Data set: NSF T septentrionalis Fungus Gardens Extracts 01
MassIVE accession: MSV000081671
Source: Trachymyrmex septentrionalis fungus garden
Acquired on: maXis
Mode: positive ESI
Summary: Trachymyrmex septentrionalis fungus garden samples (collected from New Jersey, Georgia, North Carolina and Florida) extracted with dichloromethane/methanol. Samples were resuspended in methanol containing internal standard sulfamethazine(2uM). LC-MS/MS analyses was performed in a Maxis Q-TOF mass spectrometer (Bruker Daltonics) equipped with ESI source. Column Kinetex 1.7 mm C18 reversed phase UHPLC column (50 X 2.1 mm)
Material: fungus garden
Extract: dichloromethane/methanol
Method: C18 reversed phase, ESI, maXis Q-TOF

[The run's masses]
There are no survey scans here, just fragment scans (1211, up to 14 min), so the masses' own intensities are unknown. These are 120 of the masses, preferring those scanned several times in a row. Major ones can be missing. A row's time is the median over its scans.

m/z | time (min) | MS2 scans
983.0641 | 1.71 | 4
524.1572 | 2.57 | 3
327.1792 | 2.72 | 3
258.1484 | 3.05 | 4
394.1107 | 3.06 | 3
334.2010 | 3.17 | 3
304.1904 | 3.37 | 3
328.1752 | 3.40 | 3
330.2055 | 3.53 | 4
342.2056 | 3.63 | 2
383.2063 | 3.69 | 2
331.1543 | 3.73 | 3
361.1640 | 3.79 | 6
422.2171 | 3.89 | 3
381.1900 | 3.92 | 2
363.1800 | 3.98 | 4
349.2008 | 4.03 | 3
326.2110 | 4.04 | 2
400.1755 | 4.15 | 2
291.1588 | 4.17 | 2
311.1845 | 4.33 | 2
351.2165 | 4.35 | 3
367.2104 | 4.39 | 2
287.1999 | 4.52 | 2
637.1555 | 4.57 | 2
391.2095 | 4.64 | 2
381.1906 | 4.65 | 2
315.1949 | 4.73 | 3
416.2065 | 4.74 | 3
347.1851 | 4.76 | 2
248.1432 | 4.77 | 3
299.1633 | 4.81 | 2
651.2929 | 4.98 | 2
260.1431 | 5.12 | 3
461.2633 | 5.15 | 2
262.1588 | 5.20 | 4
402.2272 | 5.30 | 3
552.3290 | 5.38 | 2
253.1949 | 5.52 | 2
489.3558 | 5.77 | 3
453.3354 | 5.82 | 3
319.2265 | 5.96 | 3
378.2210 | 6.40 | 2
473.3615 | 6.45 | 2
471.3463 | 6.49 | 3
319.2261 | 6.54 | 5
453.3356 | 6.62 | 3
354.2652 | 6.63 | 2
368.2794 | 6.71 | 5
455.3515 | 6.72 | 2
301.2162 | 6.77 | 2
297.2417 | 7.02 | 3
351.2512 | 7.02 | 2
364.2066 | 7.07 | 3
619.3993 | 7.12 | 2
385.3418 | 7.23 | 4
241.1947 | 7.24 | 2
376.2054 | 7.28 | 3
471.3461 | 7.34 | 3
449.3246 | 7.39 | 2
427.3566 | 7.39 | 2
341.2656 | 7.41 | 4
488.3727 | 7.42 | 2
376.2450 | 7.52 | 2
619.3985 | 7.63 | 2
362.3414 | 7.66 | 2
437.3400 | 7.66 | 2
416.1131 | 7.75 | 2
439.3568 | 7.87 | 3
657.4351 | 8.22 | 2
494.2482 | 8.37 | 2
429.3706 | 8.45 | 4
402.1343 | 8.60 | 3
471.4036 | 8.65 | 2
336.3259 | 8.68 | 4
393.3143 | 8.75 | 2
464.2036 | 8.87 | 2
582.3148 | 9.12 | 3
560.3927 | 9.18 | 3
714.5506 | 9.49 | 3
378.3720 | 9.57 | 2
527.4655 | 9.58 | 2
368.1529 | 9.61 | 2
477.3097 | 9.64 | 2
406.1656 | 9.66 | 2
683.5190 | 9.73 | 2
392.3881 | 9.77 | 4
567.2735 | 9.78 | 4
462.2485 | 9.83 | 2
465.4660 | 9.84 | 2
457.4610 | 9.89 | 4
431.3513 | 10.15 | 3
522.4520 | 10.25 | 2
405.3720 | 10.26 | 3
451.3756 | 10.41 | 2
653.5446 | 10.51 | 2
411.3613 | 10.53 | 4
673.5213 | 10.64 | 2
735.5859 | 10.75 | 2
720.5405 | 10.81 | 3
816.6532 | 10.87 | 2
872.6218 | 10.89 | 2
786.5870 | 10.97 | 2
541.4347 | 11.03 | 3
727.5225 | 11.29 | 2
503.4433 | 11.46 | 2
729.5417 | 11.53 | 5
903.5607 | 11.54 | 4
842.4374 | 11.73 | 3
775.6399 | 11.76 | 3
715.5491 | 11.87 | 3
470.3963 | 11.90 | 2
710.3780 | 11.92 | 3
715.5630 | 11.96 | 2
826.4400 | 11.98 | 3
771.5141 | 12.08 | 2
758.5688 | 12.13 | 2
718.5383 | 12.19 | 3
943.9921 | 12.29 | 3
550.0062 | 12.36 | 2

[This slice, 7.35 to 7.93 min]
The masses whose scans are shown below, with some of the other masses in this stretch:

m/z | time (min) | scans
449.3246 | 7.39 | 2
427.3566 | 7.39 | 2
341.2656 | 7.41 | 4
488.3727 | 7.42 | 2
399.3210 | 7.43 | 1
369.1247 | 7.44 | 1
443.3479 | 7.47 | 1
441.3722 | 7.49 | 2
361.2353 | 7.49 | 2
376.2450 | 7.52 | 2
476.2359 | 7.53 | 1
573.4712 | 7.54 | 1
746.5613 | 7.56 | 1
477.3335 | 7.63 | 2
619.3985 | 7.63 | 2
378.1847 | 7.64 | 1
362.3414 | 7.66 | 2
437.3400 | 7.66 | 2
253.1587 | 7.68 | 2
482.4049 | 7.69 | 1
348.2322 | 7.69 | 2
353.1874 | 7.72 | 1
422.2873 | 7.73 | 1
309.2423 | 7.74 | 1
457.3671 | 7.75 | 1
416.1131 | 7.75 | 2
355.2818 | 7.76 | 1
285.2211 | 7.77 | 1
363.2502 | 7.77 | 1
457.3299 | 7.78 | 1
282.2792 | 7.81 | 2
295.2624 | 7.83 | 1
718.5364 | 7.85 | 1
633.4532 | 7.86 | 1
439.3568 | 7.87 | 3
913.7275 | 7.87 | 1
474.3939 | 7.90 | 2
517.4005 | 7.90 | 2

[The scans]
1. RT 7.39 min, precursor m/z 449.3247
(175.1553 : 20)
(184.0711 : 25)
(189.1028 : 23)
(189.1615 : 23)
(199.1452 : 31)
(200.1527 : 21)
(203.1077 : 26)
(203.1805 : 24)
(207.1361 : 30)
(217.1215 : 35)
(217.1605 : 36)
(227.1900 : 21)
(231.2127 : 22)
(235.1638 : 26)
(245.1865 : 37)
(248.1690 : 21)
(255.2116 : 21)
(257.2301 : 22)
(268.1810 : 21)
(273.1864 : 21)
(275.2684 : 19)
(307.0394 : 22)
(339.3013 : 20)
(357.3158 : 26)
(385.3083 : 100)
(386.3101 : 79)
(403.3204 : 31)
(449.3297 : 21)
Tentative composition C27H45O5+. Some main peaks are unassigned, so the spectrum may be mixed.

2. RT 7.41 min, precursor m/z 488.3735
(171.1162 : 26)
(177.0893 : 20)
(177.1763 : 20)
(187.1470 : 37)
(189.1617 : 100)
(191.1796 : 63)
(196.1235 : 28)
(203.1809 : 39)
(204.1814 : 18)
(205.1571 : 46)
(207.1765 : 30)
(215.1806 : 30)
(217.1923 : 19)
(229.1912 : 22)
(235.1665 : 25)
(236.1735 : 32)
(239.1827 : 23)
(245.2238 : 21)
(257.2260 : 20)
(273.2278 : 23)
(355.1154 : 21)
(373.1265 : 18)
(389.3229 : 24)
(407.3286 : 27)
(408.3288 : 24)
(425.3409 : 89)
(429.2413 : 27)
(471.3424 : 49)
Composition C30H50NO4+; not identified further.

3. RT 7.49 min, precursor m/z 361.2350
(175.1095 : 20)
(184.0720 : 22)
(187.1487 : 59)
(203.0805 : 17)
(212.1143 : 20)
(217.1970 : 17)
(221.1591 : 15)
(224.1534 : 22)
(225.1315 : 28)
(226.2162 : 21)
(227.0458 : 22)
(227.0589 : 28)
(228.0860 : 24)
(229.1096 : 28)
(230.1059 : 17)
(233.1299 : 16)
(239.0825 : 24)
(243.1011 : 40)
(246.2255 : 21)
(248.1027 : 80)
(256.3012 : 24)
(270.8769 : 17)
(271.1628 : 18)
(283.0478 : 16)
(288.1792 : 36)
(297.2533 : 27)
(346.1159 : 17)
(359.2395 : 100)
Tentative composition C20H34NaO4+. Some main peaks are unassigned, so the spectrum may be mixed.

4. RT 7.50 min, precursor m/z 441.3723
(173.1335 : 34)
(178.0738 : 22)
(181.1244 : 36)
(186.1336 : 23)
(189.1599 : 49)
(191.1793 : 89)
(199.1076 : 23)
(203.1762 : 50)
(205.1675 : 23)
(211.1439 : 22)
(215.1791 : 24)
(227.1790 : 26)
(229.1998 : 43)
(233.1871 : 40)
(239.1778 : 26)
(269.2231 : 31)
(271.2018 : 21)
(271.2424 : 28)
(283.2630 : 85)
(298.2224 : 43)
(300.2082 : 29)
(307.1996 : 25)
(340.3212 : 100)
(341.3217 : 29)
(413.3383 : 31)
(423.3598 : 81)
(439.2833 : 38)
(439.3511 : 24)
Composition C30H49O2+; not identified further. Some main peaks are unassigned, so the spectrum may be mixed.

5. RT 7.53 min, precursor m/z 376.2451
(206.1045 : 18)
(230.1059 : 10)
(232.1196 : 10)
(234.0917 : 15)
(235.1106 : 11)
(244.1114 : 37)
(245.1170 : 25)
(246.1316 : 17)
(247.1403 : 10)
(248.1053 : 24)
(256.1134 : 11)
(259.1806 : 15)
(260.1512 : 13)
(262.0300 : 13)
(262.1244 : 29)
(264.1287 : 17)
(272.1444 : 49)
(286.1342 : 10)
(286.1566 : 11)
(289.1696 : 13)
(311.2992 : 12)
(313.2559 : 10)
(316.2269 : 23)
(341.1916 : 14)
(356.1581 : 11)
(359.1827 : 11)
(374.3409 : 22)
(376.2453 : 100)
Tentative composition C20H35NNaO4+. A better scan would help confirm this. Some main peaks are unassigned, so the spectrum may be mixed.

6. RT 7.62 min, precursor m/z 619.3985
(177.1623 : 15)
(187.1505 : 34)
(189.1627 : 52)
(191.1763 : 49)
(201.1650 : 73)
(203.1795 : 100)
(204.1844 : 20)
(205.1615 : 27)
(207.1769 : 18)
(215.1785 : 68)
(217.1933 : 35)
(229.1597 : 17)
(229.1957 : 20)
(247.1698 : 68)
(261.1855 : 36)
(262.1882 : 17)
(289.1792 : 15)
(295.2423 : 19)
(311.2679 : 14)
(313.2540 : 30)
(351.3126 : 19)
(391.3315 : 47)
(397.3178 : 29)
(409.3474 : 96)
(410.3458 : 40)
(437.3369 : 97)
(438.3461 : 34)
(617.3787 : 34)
Tentative composition C39H55O6+. A better scan would help confirm this.

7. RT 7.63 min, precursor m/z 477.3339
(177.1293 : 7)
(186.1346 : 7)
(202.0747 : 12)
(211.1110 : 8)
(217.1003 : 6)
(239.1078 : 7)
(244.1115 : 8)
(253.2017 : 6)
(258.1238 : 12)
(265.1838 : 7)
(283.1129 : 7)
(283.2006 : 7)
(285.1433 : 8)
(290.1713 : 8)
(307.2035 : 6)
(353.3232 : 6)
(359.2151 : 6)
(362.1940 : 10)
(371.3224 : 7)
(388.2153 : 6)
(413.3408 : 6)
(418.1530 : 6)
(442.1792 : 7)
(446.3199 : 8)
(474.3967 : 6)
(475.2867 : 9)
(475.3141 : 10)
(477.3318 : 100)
Composition C30H46NaO3+; not identified further. Another ion of the same compound would help confirm this.

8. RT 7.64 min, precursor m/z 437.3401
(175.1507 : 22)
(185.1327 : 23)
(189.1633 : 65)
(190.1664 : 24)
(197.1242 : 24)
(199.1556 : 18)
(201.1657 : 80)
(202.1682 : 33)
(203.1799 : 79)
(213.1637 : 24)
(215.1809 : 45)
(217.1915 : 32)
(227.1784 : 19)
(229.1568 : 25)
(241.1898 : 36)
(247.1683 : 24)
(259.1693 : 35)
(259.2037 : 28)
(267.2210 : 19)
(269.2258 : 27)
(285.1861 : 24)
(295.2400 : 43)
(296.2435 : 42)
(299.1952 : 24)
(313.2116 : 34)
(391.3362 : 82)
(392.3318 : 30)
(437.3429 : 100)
Composition C30H45O2+; not identified further.

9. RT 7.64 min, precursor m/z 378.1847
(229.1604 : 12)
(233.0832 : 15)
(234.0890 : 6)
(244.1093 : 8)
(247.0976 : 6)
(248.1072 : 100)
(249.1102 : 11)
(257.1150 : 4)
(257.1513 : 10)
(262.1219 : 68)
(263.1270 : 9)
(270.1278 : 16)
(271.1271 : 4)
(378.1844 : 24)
Candidate ion formulas, none certain: C19H28N3O3S+ 0.30.

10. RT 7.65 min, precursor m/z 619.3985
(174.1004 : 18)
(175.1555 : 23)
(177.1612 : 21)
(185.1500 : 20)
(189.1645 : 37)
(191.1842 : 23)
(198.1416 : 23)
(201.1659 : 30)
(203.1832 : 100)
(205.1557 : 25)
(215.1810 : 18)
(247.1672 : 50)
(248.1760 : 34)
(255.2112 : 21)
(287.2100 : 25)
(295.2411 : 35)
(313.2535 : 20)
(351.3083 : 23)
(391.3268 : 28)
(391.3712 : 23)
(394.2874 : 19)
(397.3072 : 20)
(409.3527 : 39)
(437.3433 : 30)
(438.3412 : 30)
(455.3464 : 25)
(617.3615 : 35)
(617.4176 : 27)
Tentative composition C39H55O6+. A better scan would help confirm this.

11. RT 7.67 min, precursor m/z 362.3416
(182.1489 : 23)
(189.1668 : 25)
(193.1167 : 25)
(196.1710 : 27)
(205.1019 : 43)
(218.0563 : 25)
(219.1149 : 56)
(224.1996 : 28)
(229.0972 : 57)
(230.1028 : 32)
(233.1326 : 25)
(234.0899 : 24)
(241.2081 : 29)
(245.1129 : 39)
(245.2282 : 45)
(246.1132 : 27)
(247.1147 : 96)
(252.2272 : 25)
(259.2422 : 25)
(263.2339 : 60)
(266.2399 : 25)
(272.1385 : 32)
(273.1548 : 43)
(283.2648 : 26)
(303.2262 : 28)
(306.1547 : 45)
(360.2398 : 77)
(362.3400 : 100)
Tentative composition C24H44NO+. Some main peaks are unassigned, so the spectrum may be mixed.

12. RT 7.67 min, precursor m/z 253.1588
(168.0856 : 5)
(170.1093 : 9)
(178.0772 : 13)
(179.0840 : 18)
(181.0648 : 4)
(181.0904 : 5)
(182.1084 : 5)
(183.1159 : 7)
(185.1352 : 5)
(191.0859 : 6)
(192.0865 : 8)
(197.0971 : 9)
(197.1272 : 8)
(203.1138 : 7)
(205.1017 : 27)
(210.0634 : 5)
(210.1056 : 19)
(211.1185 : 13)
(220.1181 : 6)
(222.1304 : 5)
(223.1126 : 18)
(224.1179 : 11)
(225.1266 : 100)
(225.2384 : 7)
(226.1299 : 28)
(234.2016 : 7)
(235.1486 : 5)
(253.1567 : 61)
Candidate ion formulas, none certain: C18H21O+ 0.92. If C18H21O+: peaks explained: 235.1486 C18H19+, 225.1266 C16H17O+, 223.1126 C16H15O+, 205.1017 C16H13+, 191.0859 C15H11+, 183.1159 C14H15+, 181.0648 C13H9O+. Losses from the precursor: C2H4 to 225.1266.

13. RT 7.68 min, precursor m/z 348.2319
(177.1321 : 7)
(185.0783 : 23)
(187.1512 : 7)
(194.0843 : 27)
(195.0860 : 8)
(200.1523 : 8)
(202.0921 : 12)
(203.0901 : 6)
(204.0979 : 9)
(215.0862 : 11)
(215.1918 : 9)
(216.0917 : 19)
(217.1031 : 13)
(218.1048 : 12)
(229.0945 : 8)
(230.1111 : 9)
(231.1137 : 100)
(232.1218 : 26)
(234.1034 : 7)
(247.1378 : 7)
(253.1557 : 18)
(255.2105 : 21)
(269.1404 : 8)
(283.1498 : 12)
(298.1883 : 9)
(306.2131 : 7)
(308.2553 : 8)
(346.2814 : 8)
Tentative composition C24H30NO+. A better scan would help confirm this. Some main peaks are unassigned, so the spectrum may be mixed.

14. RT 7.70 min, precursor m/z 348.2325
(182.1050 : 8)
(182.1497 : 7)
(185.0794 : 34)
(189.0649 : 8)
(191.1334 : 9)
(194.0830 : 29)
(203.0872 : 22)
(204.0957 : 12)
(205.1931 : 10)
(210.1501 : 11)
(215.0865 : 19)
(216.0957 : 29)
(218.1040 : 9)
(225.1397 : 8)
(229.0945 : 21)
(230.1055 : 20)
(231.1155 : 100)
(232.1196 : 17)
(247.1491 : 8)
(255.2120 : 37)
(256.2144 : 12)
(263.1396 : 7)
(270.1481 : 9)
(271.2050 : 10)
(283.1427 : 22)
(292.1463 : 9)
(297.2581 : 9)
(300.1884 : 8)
Tentative composition C24H30NO+. Some main peaks are unassigned, so the spectrum may be mixed.

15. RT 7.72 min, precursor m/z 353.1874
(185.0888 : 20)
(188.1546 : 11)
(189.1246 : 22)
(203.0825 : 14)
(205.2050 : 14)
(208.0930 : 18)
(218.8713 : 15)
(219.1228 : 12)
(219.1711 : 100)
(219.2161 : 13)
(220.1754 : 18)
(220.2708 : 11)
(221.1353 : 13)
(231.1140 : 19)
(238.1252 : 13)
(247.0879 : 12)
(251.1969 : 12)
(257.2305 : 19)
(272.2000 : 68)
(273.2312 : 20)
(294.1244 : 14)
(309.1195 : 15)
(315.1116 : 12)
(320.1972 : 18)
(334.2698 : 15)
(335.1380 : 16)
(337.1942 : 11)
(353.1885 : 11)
Tentative composition C24H26NaO+. Another ion of the same compound would help confirm this. Some main peaks are unassigned, so the spectrum may be mixed.

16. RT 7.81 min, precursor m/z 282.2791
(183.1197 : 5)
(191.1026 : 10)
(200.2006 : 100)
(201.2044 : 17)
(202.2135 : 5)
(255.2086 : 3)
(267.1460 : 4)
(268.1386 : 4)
Composition C18H36NO+; not identified further. A better scan would help confirm this. (p = 0.97).
Peak formulas, by exact mass: m/z 200.2006 C12H26NO+ (loss of C6H10)

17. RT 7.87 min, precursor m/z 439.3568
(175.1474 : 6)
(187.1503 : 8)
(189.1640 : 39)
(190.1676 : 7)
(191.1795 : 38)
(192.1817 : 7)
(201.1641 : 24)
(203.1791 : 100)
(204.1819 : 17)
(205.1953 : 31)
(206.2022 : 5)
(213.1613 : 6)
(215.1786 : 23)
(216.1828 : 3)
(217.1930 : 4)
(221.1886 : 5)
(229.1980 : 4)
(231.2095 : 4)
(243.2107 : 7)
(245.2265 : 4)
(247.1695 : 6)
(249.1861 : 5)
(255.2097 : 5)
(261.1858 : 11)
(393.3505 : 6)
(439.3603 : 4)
Composition C30H47O2+; not identified further. (p = 1.00). Likely class: Prenol lipids.
Peak formulas, by exact mass: m/z 175.1474 C13H19+; m/z 189.1640 C14H21+; m/z 191.1795 C14H23+; m/z 201.1641 C15H21+; m/z 203.1791 C15H23+; m/z 205.1953 C15H25+; m/z 215.1786 C16H23+; m/z 231.2095 C17H27+; m/z 243.2107 C18H27+ (loss of C12H20O2); m/z 245.2265 C18H29+ (loss of C12H18O2); m/z 247.1695 C16H23O2+ (loss of C14H24); m/z 255.2097 C19H27+ (loss of C11H20O2); m/z 261.1858 C17H25O2+ (loss of C13H22); m/z 393.3505 C29H45+ (loss of CH2O2); m/z 439.3603 precursor

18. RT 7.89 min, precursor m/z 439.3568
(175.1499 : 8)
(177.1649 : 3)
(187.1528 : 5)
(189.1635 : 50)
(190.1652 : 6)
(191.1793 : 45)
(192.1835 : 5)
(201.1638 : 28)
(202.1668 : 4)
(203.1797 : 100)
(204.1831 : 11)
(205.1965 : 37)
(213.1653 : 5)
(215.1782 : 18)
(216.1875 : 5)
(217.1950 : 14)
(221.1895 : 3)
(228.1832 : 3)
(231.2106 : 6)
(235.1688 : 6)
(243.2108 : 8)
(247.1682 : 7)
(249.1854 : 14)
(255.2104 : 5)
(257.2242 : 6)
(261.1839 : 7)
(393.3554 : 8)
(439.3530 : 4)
Composition C30H47O2+; not identified further. (p = 1.00).
Peak formulas, by exact mass: m/z 189.1635 C14H21+; m/z 191.1793 C14H23+; m/z 201.1638 C15H21+; m/z 203.1797 C15H23+; m/z 215.1782 C16H23+; m/z 217.1950 C16H25+; m/z 231.2106 C17H27+; m/z 235.1688 C15H23O2+; m/z 243.2108 C18H27+ (loss of C12H20O2); m/z 247.1682 C16H23O2+ (loss of C14H24); m/z 249.1854 C16H25O2+ (loss of C14H22); m/z 255.2104 C19H27+ (loss of C11H20O2); m/z 261.1839 C17H25O2+ (loss of C13H22); m/z 439.3530 precursor

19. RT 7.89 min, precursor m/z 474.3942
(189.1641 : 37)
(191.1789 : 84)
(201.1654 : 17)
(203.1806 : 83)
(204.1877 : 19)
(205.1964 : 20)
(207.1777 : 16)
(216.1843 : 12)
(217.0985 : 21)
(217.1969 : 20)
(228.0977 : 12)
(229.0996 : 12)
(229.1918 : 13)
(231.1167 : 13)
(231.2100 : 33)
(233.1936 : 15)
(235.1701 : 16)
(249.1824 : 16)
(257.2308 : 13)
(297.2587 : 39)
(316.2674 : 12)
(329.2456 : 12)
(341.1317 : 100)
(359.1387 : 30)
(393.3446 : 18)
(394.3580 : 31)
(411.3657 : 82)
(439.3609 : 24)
Composition C30H52NO3+; not identified further.

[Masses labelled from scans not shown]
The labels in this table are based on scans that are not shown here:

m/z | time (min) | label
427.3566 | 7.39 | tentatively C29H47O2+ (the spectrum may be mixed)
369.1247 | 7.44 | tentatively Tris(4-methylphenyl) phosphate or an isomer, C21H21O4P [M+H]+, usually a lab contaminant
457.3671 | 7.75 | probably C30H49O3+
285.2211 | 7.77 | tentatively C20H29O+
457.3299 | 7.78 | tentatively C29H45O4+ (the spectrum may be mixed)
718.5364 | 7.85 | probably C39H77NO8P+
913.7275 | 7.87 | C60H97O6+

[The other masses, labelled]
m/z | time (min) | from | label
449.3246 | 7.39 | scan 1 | tentatively C27H45O5+ (the spectrum may be mixed)
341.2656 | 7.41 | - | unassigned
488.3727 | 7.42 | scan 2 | probably C30H50NO4+
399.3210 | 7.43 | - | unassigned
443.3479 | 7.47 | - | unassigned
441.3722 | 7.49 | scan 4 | probably C30H49O2+ (the spectrum may be mixed)
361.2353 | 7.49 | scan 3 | tentatively C20H34NaO4+ (the spectrum may be mixed)
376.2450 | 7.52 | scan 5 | tentatively C20H35NNaO4+ (the spectrum may be mixed)
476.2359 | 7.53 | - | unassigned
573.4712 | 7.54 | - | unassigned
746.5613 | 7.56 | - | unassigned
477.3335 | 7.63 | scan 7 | probably C30H46NaO3+
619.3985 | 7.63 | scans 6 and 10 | tentatively C39H55O6+
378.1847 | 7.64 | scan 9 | unassigned
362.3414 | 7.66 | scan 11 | tentatively C24H44NO+ (the spectrum may be mixed)
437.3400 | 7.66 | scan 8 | probably C30H45O2+
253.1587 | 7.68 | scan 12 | unassigned
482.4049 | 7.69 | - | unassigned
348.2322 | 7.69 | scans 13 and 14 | tentatively C24H30NO+ (the spectrum may be mixed)
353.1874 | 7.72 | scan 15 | tentatively C24H26NaO+ (the spectrum may be mixed)
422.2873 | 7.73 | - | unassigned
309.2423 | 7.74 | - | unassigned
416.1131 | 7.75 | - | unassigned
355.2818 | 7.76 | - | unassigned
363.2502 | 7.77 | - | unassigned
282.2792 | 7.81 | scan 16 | probably C18H36NO+
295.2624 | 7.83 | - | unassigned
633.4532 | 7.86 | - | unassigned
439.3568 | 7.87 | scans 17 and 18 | C30H47O2+
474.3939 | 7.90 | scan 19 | probably C30H52NO3+
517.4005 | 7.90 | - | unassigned